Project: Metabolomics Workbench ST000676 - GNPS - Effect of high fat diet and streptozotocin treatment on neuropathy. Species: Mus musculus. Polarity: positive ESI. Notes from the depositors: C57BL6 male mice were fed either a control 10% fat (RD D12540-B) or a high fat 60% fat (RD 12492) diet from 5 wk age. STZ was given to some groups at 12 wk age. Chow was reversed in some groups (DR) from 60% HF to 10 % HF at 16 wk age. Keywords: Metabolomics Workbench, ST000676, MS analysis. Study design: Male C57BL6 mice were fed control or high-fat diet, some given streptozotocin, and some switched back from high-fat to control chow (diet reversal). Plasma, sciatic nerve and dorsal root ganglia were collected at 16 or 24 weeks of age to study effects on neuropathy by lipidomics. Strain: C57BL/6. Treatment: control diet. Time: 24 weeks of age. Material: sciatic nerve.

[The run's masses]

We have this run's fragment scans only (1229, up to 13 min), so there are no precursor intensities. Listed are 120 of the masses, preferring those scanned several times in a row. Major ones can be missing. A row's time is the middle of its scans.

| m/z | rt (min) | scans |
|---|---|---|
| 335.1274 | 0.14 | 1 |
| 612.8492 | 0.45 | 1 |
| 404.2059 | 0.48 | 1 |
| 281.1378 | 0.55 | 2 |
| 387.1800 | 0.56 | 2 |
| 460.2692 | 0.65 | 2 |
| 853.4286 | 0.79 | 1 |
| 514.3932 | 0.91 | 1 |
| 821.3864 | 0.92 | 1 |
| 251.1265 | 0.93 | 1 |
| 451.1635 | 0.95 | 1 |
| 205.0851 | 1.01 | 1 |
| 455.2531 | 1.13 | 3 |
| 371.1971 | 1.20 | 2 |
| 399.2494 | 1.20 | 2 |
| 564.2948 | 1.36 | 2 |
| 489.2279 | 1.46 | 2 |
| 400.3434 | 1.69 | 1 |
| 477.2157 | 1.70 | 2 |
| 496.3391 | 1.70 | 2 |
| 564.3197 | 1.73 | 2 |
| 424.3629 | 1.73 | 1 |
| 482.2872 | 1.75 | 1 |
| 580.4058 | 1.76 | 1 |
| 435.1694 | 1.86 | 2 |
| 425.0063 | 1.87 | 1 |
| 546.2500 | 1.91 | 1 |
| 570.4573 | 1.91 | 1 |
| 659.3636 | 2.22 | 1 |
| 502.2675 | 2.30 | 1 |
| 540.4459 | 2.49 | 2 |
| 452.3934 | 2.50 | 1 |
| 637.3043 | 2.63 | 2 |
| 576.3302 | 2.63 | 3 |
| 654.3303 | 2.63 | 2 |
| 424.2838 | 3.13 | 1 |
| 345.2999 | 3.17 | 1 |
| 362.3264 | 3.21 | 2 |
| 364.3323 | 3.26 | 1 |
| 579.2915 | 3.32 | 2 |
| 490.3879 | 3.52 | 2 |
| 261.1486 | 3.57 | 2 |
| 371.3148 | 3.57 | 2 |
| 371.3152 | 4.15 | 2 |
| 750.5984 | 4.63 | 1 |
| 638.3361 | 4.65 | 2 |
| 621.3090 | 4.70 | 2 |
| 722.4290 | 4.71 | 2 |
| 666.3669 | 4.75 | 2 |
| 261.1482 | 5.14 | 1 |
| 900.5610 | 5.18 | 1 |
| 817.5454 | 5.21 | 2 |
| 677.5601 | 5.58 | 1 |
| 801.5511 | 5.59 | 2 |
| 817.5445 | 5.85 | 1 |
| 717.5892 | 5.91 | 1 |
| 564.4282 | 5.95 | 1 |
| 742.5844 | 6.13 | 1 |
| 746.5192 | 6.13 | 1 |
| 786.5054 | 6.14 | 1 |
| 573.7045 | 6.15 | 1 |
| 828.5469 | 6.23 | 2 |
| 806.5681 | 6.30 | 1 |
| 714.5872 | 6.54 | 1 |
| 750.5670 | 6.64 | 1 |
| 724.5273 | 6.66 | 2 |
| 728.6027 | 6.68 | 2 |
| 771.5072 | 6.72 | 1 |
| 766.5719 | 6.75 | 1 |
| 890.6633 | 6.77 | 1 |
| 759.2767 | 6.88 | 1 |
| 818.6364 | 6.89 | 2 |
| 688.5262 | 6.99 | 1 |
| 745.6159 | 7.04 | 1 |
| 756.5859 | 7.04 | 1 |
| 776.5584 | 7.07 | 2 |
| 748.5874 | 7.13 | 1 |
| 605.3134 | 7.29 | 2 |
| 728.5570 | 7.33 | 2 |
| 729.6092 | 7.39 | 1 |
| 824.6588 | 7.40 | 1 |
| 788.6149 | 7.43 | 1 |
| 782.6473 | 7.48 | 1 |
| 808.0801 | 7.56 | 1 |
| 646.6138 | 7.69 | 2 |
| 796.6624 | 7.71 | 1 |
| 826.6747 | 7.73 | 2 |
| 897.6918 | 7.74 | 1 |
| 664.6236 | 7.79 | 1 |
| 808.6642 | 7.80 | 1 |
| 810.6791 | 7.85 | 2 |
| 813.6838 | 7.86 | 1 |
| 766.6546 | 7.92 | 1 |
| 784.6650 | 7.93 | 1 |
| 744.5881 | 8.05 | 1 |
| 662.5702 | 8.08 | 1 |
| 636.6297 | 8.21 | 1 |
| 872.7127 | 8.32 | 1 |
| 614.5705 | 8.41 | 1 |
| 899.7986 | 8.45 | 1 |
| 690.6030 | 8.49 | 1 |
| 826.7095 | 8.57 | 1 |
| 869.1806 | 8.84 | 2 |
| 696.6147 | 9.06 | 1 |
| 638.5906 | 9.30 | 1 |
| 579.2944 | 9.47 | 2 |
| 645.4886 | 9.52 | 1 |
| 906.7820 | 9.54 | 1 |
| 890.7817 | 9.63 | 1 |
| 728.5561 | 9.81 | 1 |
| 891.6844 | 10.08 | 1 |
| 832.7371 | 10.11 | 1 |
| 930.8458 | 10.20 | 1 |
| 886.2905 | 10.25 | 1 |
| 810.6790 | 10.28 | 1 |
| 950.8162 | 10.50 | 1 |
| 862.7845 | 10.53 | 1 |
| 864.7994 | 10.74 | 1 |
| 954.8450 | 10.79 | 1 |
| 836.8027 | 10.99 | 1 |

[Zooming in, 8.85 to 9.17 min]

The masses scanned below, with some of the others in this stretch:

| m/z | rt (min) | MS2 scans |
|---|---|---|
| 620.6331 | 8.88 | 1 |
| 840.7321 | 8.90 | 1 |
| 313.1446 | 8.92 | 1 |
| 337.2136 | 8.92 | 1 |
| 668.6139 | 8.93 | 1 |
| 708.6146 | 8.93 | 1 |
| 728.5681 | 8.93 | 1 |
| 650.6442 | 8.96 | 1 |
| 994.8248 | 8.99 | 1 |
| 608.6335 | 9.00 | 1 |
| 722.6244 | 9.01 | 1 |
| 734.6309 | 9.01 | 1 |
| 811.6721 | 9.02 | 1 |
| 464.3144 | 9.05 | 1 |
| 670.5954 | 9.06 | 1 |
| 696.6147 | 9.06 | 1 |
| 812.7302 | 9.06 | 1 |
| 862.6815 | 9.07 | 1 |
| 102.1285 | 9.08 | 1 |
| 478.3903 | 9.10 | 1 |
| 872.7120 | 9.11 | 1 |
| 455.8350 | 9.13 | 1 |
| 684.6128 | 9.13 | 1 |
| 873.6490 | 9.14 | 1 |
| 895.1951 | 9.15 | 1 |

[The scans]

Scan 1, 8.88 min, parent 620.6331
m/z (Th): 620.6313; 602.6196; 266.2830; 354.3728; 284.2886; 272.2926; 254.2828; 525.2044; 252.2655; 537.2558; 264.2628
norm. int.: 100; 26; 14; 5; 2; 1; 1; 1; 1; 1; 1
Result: Composition C41H82NO2+; not identified further. Likely class: Sphingolipids.
Peak assignments: 254.2828 = C17H36N+ | 266.2830 = C18H36N+ | 272.2926 = C17H38NO+ | 354.3728 = C23H48NO+ | 602.6196 = C41H80NO+ (H2O lost) | 620.6313 = precursor

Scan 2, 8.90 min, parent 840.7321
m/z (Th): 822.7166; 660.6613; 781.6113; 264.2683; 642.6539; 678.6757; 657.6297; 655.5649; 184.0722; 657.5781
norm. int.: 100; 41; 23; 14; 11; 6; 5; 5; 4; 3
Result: Best ion formula, uncertain: C50H98NO8+. This scan alone may not settle the call.
Peak assignments: 264.2683 = C18H34N+ | 642.6539 = C44H84NO+ | 660.6613 = C44H86NO2+ | 678.6757 = C44H88NO3+ | 822.7166 = C50H96NO7+ (H2O lost)

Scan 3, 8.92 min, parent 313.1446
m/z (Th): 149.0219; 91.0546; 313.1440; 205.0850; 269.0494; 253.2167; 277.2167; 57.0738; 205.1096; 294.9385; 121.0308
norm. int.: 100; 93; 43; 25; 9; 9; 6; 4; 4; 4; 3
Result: Best ion formula, uncertain: C19H21O4+. This scan alone may not settle the call.
Peak assignments: 91.0546 = C7H7+ | 205.0850 = C12H13O3+ | 313.1440 = precursor

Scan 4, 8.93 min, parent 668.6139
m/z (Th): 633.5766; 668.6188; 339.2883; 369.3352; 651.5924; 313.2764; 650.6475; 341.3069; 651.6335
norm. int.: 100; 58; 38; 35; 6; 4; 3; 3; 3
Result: C41H82NO5+; most likely C41H78O5 as [M+NH4]+. No structure assigned. Likely class: Glycerolipids.
Peak assignments: 339.2883 = C21H39O3+ | 369.3352 = C23H45O3+ | 633.5766 = C41H77O4+ (H2O + NH3 lost) | 651.5924 = C41H79O5+ (NH3 lost) | 668.6188 = precursor

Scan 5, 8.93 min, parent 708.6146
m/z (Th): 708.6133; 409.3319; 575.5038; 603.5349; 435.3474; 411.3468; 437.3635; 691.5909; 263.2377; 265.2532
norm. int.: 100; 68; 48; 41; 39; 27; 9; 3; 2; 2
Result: [M+NH4]+ of TG 40:2, C43H78O6 (rule-based lipid annotation). Sum composition; the individual chains are not resolved.
Peak assignments: 409.3319 = C25H45O4+ | 411.3468 = C25H47O4+ | 435.3474 = C27H47O4+ | 437.3635 = C27H49O4+ | 575.5038 = C37H67O4+ | 603.5349 = C39H71O4+ | 691.5909 = C43H79O6+ (NH3 lost) | 708.6133 = precursor

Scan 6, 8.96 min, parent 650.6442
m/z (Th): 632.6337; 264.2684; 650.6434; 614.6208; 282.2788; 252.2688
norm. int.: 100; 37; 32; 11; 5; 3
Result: Level 3: Cer 18:1;O2/24:0 | C42H83NO3 | [M+H]+. Double-bond positions are not determined.
Peak assignments: 264.2684 = C18H34N+ | 282.2788 = C18H36NO+ | 614.6208 = C42H80NO+ (2 H2O lost) | 632.6337 = C42H82NO2+ (H2O lost) | 650.6434 = precursor

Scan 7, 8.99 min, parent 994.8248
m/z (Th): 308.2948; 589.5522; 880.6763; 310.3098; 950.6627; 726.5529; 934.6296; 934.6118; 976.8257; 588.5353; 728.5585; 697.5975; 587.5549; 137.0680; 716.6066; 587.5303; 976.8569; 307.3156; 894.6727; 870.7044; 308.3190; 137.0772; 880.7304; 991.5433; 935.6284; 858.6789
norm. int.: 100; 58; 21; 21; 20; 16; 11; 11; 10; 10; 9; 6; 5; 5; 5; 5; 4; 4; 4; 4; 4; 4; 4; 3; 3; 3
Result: Best ion formula, uncertain: C59H113NO8P+. This scan alone may not settle the call.
Peak assignments: 308.2948 = C20H38NO+ | 310.3098 = C20H40NO+ | 588.5353 = C38H70NO3+ | 589.5522 = C39H73O3+ | 726.5529 = C42H79O7P+• | 728.5585 = C41H79NO7P+ | 880.6763 = C51H95NO8P+

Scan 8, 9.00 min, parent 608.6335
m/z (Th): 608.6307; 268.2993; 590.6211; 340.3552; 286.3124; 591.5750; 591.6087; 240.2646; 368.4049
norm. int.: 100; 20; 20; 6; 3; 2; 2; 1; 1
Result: C40H82NO2+; most likely C40H81NO2 as [M+H]+. No structure assigned. Likely class: Fatty Acyls.
Peak assignments: 268.2993 = C18H38N+ | 340.3552 = C22H46NO+ | 590.6211 = C40H80NO+ (H2O lost) | 591.6087 = C40H79O2+ (NH3 lost) | 608.6307 = precursor

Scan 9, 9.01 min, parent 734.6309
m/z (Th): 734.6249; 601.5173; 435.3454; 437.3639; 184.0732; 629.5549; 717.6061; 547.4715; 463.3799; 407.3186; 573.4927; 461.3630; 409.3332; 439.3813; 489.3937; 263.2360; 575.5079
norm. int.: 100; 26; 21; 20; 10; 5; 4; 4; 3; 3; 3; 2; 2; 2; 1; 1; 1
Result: Formula only (level 4): ion C45H84NO6+; adduct uncertain.
Peak assignments: 263.2360 = C18H31O+ | 409.3332 = C25H45O4+ | 435.3454 = C27H47O4+ | 437.3639 = C27H49O4+ | 461.3630 = C29H49O4+ | 463.3799 = C29H51O4+ | 489.3937 = C31H53O4+ | 547.4715 = C35H63O4+ | 601.5173 = C39H69O4+ | 717.6061 = C45H81O6+ (NH3 lost) | 734.6249 = precursor

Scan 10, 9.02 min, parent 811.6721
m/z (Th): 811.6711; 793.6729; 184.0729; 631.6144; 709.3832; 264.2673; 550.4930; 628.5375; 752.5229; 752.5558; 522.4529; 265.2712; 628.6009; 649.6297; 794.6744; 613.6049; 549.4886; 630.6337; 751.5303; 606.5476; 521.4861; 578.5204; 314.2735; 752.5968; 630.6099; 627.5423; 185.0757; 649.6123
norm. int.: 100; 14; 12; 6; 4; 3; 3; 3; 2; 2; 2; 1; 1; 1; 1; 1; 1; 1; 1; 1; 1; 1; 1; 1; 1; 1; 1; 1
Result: Best ion formula, uncertain: C47H92N2O6P+.

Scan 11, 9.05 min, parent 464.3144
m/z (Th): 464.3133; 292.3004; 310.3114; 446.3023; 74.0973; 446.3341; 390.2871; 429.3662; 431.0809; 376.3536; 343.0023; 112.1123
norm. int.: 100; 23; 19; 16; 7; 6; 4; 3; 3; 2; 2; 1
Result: Probably LPE O-18:2, C23H46NO6P, as [M+H]+.
Peak assignments: 74.0973 = C4H12N+ | 112.1123 = C7H14N+ | 292.3004 = C20H38N+ | 310.3114 = C20H40NO+ | 446.3023 = C23H45NO5P+ (H2O lost) | 464.3133 = precursor

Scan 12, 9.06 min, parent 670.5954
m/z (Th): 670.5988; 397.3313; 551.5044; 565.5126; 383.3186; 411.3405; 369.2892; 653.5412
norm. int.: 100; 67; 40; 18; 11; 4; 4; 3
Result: C40H80NO6+; most likely C40H76O6 as [M+NH4]+. No structure assigned. Likely class: Glycerolipids.
Peak assignments: 397.3313 = C24H45O4+ | 551.5044 = C35H67O4+ | 670.5988 = precursor

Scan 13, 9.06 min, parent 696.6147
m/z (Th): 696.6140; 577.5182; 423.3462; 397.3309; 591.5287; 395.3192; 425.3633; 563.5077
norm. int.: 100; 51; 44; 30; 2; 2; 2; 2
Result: C42H82NO6+; most likely C42H78O6 as [M+NH4]+. No structure assigned. Likely class: Glycerolipids.
Peak assignments: 397.3309 = C24H45O4+ | 423.3462 = C26H47O4+ | 577.5182 = C37H69O4+ | 696.6140 = precursor

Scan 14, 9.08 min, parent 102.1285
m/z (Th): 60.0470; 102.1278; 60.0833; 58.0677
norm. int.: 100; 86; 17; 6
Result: Best ion formula, uncertain: C6H16N+. Some main peaks are unassigned, so the spectrum may be mixed.

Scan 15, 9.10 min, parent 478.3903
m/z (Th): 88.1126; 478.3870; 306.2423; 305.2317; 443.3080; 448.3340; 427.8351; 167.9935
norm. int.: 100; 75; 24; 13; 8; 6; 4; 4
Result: Best ion formula, uncertain: C29H52NO4+. Likely class: Steroids and steroid derivatives. This scan alone may not settle the call.
Peak assignments: 88.1126 = C5H14N+ | 306.2423 = C19H32NO2+ | 478.3870 = precursor

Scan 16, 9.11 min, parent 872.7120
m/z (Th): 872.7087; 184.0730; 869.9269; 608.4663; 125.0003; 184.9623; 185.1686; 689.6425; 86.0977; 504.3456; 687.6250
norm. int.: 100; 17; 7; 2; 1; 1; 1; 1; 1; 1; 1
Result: Lipid: PC 42:1 (C50H98NO8P, [M+H]+).
Peak assignments: 125.0003 = C2H6O4P+ | 184.0730 = C5H15NO4P+ | 608.4663 = C32H67NO7P+ | 872.7087 = precursor

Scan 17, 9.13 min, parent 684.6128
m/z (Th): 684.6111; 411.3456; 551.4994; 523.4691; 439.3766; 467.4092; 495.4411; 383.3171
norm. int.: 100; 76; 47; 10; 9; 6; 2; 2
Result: [M+NH4]+ of TG 38:0, C41H78O6 (rule-based lipid annotation).
Peak assignments: 411.3456 = C25H47O4+ | 439.3766 = C27H51O4+ | 467.4092 = C29H55O4+ | 523.4691 = C33H63O4+ | 551.4994 = C35H67O4+ | 684.6111 = precursor

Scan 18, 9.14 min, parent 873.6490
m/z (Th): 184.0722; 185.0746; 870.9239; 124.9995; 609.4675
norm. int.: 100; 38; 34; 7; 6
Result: A weak lead: PC O-44:8, C52H90NO7P, [M+H]+. What was isolated is the M+1 isotope of that ion.

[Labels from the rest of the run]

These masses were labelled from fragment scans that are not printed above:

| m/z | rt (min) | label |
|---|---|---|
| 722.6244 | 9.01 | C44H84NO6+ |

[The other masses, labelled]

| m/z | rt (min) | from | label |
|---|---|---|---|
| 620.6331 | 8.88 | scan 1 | C41H82NO2+ |
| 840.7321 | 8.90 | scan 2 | tentatively C50H98NO8+ |
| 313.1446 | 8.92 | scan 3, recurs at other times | tentatively C19H21O4+ (perhaps background, or a peak's tail) |
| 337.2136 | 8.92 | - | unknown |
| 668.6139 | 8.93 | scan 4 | probably C41H78O5 [M+NH4]+ |
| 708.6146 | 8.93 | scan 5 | TG 40:2, C43H78O6 [M+NH4]+ |
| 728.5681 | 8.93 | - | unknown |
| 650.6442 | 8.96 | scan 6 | Cer 18:1;O2/24:0, C42H83NO3 [M+H]+ |
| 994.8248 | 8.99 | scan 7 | tentatively C59H113NO8P+ |
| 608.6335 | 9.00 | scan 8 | probably C40H81NO2 [M+H]+ |
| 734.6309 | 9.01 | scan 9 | C45H84NO6+ |
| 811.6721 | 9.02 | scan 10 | tentatively C47H92N2O6P+ |
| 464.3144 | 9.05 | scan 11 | likely LPE O-18:2, C23H46NO6P [M+H]+ |
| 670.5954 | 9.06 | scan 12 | probably C40H76O6 [M+NH4]+ |
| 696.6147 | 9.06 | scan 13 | probably C42H78O6 [M+NH4]+ |
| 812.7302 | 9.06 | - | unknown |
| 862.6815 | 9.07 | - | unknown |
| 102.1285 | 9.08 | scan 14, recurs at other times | tentatively C6H16N+ (the spectrum may be mixed) (perhaps background, or a peak's tail) |
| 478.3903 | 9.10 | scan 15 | tentatively C29H52NO4+ |
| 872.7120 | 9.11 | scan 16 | PC 42:1, C50H98NO8P [M+H]+ |
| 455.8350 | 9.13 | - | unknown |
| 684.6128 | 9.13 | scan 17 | TG 38:0, C41H78O6 [M+NH4]+ |
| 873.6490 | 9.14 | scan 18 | perhaps an isotope peak of C52H91NO7P+ |
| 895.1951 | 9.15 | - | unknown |